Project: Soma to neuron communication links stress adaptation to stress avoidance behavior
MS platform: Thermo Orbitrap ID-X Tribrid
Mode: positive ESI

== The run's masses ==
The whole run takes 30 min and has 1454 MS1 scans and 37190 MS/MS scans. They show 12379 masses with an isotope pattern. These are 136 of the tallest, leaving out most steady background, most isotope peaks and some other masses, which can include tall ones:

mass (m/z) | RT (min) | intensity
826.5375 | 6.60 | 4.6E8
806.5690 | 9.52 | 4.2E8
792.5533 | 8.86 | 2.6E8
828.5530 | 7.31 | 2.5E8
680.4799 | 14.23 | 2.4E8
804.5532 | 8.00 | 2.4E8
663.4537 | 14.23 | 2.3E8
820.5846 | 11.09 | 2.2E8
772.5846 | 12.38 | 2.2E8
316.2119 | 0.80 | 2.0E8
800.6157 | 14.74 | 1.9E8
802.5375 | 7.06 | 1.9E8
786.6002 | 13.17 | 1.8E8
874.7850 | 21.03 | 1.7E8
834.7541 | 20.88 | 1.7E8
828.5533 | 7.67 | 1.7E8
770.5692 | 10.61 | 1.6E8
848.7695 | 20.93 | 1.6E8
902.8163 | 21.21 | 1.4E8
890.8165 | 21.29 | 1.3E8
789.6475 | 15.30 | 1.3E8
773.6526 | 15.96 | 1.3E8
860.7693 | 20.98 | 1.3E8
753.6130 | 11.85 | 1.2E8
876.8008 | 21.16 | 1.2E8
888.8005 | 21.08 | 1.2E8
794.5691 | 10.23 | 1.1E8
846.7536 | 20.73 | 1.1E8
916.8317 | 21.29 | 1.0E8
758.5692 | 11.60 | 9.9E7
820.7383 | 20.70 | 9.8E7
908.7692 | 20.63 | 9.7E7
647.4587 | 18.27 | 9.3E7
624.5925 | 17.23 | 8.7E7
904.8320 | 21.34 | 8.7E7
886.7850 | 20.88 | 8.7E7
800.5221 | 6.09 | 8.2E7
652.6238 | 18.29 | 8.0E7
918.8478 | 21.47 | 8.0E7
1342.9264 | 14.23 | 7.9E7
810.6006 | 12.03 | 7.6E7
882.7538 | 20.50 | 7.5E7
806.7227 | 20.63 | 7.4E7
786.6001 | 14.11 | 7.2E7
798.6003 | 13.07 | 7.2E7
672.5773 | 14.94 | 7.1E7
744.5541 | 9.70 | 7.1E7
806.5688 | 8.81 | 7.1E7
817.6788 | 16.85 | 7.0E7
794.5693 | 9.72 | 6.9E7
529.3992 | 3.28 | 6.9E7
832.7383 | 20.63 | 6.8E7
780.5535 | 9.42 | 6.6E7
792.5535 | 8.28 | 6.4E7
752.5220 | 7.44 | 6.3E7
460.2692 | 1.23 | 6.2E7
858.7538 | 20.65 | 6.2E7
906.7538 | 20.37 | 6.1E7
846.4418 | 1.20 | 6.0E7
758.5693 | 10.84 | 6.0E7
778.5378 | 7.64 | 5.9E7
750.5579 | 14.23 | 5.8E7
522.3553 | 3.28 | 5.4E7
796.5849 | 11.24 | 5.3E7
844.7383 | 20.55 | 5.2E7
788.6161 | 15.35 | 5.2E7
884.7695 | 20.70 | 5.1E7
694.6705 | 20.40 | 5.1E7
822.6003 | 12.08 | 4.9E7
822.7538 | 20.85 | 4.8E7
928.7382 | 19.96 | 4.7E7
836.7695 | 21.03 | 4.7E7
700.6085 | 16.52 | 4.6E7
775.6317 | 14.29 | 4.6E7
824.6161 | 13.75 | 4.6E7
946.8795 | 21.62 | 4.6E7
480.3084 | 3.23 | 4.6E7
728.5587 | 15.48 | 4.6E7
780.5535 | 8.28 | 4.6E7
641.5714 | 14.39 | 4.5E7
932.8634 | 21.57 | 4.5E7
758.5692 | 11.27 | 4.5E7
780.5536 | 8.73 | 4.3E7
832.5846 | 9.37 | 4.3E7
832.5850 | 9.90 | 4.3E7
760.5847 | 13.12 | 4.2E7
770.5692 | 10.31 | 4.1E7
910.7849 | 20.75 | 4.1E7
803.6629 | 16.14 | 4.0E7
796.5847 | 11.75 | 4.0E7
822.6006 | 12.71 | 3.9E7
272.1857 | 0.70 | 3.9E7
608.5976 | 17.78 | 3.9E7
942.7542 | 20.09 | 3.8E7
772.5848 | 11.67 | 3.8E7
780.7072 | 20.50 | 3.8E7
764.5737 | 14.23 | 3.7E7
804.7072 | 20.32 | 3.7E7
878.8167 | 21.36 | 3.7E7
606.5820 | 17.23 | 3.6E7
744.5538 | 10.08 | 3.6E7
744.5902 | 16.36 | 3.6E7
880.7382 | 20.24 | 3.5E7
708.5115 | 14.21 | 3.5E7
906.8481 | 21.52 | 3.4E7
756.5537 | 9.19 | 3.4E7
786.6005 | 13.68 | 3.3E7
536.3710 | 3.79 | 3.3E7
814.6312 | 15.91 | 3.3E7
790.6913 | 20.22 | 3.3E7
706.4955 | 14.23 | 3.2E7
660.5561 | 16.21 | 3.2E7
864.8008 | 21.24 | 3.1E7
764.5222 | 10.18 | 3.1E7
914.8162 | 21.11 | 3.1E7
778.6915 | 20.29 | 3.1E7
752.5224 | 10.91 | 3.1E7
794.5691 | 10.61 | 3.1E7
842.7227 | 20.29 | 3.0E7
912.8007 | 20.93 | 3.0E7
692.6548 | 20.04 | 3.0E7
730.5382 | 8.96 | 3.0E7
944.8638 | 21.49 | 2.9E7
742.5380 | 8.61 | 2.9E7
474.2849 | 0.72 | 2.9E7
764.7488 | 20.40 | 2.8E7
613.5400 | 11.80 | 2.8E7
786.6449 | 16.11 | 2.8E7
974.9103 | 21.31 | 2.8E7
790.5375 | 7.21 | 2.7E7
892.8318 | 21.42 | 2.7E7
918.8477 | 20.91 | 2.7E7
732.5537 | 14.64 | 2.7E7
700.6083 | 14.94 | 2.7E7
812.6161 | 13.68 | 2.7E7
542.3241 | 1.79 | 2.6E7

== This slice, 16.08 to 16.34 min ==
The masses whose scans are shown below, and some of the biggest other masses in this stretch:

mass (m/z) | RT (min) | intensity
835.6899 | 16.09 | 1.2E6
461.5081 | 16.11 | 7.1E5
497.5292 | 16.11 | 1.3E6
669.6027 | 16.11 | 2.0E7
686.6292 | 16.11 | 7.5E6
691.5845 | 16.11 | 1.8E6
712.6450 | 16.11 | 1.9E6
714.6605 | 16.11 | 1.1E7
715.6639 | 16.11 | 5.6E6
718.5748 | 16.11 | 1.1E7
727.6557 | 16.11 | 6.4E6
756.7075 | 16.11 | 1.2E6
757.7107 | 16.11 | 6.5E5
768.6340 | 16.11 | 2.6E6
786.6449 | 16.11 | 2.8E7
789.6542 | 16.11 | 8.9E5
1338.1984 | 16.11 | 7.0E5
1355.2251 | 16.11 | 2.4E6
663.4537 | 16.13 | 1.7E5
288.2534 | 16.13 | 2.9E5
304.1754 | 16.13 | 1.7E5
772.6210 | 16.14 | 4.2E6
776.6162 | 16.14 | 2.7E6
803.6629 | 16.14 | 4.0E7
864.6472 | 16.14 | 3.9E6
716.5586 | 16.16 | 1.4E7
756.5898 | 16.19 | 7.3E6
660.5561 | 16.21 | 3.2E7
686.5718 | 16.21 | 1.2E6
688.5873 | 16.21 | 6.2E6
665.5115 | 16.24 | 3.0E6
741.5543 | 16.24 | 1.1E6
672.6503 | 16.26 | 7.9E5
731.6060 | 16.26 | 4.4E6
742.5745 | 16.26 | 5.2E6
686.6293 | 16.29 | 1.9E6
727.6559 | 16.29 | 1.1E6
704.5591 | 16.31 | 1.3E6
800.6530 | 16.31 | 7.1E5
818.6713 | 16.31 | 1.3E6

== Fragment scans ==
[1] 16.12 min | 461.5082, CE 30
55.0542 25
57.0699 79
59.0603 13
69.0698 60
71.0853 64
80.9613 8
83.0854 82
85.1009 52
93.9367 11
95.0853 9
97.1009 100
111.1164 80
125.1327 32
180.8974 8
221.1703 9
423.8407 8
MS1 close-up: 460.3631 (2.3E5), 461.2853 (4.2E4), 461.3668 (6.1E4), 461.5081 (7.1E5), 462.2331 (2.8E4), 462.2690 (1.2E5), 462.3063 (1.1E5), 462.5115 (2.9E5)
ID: Precursor ion composition C33H65+; no structure assigned.
Peak assignments:
- 125.1327 C9H17+
- 111.1164 C8H15+
- 97.1009 C7H13+
- 95.0853 C7H11+
- 85.1009 C6H13+
- 83.0854 C6H11+
- 71.0853 C5H11+
- 69.0698 C5H9+
- 57.0699 C4H9+
- 55.0542 C4H7+

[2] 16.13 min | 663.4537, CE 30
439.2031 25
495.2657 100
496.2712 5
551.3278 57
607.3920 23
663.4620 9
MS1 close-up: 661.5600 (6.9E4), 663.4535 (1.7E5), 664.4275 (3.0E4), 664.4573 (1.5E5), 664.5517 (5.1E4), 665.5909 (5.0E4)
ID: Neutral formula C42H63O4P ([M+H]+); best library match Tris(2,4-di-tert-butylphenyl)phosphate, SMILES CC(C)(C)c1ccc(OP(=O)(Oc2ccc(C(C)(C)C)cc2C(C)(C)C)Oc2ccc(C(C)(C)C)cc2C(C)(C)C)c(C(C)(C)C)c1.
Peak assignments:
- 551.3278 C34H48O4P+
- 495.2657 C30H40O4P+
- 439.2031 C26H32O4P+

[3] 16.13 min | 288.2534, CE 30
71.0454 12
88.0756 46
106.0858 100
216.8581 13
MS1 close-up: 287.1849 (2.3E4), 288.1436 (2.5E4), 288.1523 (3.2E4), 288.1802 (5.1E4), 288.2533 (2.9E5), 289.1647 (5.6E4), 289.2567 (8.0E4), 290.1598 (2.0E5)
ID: Tentatively Lauryl diethanolamide, CCCCCCCCCCCC(=O)N(CCO)CCO or a related isomer (C16H33NO3, [M+H]+).
Structure candidates for C16H33NO3 [M+H]+, most likely first:
- 0.32 Lauryl diethanolamide, CCCCCCCCCCCC(=O)N(CCO)CCO
- 0.68 not listed
Peak assignments:
- 106.0858 C4H12NO2+
- 88.0756 C4H10NO+

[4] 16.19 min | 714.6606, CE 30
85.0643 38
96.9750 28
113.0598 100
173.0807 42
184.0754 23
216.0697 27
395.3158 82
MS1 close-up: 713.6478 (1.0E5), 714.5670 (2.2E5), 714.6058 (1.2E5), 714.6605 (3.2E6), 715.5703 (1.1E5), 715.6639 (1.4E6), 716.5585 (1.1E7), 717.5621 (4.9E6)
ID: Tentative formulas, best first: C43H88NO6+ 0.79. Top candidate: [M+NH4]+ of C43H84O6. If C43H88NO6+: peaks explained: 173.0807 C8H13O4+, 113.0598 C6H9O2+, 85.0643 C5H9O+.

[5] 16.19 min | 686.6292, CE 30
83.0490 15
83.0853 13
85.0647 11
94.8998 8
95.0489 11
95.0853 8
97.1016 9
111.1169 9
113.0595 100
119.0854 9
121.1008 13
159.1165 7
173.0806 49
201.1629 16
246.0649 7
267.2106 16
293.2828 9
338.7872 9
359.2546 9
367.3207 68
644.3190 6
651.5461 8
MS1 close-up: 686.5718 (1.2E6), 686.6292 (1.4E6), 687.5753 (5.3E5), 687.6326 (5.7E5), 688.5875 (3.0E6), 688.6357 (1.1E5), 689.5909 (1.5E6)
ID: Ion formula probably C41H84NO6+.
Peak assignments:
- 367.3207 C23H43O3+
- 293.2828 C20H37O+
- 267.2106 C20H27+
- 201.1629 C15H21+
- 173.0806 C8H13O4+
- 159.1165 C12H15+
- 121.1008 C9H13+
- 119.0854 C9H11+
- 113.0595 C6H9O2+
- 111.1169 C8H15+
- 97.1016 C7H13+
- 95.0853 C7H11+
- 95.0489 C6H7O+
- 85.0647 C5H9O+
- 83.0853 C6H11+
- 83.0490 C5H7O+

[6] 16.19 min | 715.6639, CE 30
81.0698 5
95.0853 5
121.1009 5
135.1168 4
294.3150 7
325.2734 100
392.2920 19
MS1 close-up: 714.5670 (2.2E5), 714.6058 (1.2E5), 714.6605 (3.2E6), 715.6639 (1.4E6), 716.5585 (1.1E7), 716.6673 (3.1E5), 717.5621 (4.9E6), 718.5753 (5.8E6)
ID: Small ions: 121.1009 C9H13+, 95.0853 C7H11+.

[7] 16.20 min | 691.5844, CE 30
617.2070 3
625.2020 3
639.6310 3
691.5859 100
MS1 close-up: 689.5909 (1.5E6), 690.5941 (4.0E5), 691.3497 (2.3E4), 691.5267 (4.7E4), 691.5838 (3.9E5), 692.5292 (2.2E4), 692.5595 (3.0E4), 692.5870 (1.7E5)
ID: Comes out with scan 5, and the two masses fit one molecule, C41H80O6, as [M+NH4]+ there and [M+Na]+ here. The ion is then C41H80NaO6+.

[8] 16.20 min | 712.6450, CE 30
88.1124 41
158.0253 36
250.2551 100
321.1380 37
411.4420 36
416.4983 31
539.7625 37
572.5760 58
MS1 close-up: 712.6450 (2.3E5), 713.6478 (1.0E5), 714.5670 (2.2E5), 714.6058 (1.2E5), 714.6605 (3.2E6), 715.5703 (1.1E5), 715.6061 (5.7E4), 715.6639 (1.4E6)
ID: Ion formula probably C43H86NO6+. This scan alone may not settle the call.

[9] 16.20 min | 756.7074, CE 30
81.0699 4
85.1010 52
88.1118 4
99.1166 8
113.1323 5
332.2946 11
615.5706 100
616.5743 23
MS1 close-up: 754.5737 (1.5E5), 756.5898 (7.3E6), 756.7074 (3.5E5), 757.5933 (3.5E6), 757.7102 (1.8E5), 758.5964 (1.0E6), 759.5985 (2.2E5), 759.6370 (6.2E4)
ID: Tentative formulas, best first: C46H94NO6+ 0.63. Top candidate: [M+NH4]+ of C46H90O6. If C46H94NO6+: assigned product ions: 332.2946 C22H38NO+, 113.1323 C8H17+, 99.1166 C7H15+, 85.1010 C6H13+, 81.0699 C6H9+. The spectrum may be mixed.

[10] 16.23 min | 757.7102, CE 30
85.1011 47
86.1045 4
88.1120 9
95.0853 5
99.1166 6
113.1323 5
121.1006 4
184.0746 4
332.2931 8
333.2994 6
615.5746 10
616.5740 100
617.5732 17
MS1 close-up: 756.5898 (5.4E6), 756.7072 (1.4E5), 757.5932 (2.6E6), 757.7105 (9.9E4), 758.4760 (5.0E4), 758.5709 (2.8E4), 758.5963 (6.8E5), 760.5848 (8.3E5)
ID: Small ions: 99.1166 C7H15+, 88.1120 C5H14N+, 85.1011 C6H13+. The spectrum may be mixed.

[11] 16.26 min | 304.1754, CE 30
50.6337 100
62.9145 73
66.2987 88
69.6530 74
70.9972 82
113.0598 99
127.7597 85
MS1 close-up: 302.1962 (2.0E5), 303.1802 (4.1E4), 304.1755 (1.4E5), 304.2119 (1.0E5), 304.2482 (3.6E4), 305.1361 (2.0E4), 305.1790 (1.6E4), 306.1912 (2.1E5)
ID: Ion formula probably C14H26NO6+. Much of the strong signal is not assigned to this ion.

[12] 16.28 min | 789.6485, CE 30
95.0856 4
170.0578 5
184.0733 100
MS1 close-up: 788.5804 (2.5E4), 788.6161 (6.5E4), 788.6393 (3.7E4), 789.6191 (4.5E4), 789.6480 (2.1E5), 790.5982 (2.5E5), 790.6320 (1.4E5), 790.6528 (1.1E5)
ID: Ion formula probably C44H90N2O7P+.
Peak assignments:
- 184.0733 C5H15NO4P+
- 170.0578 C4H13NO4P+
- 95.0856 C7H11+

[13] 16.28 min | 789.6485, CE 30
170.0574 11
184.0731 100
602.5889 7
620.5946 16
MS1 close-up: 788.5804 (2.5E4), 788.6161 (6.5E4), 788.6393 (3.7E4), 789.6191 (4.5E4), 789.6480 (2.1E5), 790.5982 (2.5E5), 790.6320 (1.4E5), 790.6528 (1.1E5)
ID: Ion formula probably C44H90N2O7P+.
Peak assignments:
- 184.0731 C5H15NO4P+
- 170.0574 C4H13NO4P+

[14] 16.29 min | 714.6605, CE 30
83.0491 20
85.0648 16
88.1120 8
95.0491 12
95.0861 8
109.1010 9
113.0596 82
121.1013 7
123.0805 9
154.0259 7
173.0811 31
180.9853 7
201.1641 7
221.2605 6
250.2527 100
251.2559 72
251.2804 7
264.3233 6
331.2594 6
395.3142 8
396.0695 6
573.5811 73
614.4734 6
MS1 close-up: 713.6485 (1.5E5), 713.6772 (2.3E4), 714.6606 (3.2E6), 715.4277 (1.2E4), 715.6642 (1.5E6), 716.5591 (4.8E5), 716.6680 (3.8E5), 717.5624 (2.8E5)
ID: Small ions: 123.0805 C8H11O+, 121.1013 C9H13+, 113.0596 C6H9O2+, 109.1010 C8H13+, 95.0491 C6H7O+, 88.1120 C5H14N+, 85.0648 C5H9O+, 83.0491 C5H7O+.

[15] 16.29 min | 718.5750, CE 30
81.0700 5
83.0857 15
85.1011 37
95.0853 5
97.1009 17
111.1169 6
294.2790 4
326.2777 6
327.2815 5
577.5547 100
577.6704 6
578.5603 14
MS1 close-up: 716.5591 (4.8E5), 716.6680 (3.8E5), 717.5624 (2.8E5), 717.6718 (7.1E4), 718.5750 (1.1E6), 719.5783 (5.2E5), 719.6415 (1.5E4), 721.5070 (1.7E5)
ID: Composition C40H81NO7P+; not identified further.
Peak assignments:
- 577.5547 C38H73O3+
- 294.2790 C19H36NO+
- 111.1169 C8H15+
- 97.1009 C7H13+
- 95.0853 C7H11+
- 85.1011 C6H13+
- 83.0857 C6H11+
- 81.0700 C6H9+

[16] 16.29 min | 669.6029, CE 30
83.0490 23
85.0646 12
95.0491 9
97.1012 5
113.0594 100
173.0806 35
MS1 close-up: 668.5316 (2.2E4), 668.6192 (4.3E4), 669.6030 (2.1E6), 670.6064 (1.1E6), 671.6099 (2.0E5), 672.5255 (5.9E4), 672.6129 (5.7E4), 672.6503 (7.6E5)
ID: Elutes with scan 5, and together they fit one molecule, C41H80O6, as [M+NH4]+ there and [M+H]+ here. The ion is then C41H81O6+.
Peak assignments:
- 173.0806 C8H13O4+
- 113.0594 C6H9O2+
- 97.1012 C7H13+
- 95.0491 C6H7O+
- 85.0646 C5H9O+
- 83.0490 C5H7O+

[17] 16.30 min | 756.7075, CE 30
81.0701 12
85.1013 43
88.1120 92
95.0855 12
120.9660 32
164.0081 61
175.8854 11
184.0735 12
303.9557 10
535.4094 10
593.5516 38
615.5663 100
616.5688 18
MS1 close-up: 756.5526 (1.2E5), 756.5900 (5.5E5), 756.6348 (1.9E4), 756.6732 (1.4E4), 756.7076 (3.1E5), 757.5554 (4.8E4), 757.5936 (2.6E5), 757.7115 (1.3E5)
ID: Small ions: 95.0855 C7H11+, 88.1120 C5H14N+, 85.1013 C6H13+, 81.0701 C6H9+. The spectrum may be mixed.

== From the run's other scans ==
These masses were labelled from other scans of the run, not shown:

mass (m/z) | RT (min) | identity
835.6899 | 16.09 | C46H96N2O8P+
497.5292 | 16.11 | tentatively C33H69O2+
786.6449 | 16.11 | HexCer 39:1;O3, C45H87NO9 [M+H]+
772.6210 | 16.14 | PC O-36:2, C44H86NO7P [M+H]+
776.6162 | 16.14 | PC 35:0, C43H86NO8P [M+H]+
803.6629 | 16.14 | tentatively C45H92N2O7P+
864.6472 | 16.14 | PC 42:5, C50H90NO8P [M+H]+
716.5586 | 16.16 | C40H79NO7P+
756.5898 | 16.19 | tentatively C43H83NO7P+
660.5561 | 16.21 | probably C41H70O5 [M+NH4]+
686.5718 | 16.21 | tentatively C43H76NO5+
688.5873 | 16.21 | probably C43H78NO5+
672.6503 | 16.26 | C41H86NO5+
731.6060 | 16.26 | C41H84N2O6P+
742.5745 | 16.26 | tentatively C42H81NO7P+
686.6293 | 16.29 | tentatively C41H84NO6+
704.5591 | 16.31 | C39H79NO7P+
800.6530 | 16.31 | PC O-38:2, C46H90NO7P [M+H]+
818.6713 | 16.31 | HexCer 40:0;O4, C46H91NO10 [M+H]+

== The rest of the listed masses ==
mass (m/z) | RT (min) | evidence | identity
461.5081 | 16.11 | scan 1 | C33H65+
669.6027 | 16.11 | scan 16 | probably C41H80O6 [M+H]+
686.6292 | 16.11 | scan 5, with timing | probably [M+NH4]+ of the molecule that gives 669.6027 (C41H80O6)
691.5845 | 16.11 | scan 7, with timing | probably [M+Na]+ of the molecule that gives 669.6027 (C41H80O6)
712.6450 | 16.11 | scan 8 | tentatively C43H86NO6+
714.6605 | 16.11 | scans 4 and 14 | unknown
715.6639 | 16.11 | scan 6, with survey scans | probably an isotope peak of 714.6605
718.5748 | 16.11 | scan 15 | C40H81NO7P+
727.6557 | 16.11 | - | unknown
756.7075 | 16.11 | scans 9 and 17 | unknown
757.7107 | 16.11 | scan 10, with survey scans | probably an isotope peak of 756.7075
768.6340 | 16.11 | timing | probably [M+H-H2O]+ of the molecule that gives 786.6449 (HexCer 39:1;O3)
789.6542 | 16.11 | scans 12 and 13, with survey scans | probably an isotope peak of 786.6449, and not the ion that its scan alone suggests
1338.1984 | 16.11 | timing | probably [2M+H]+ of the molecule that gives 669.6027 (C41H80O6)
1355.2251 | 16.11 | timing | probably [2M+NH4]+ of the molecule that gives 669.6027 (C41H80O6)
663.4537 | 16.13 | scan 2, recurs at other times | putatively Tris(2,4-di-tert-butylphenyl)phosphate, C42H63O4P [M+H]+, usually a lab contaminant (perhaps background, or a peak's tail)
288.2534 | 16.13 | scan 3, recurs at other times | tentatively Lauryl diethanolamide or an isomer, C16H33NO3 [M+H]+, usually a lab contaminant (perhaps background, or a peak's tail)
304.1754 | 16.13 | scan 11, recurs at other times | tentatively C14H26NO6+ (the spectrum may be mixed) (perhaps background, or a peak's tail)
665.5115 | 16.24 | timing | probably [M+Na]+ of the molecule that gives 660.5561 (C41H70O5)
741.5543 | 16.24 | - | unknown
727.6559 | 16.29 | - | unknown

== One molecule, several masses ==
- At 16.11 min, 2 masses probably come from one molecule, HexCer 39:1;O3 (C45H87NO9): 786.6449 [M+H]+ and 768.6340 [M+H-H2O]+.
- At 16.11 min, 5 masses probably come from one molecule, C41H80O6: 669.6027 [M+H]+, 691.5845 [M+Na]+, 686.6292 [M+NH4]+, 1338.1984 [2M+H]+ and 1355.2251 [2M+NH4]+.
- At 16.21 min, 2 masses probably come from one molecule, C41H70O5: 660.5561 [M+NH4]+ and 665.5115 [M+Na]+.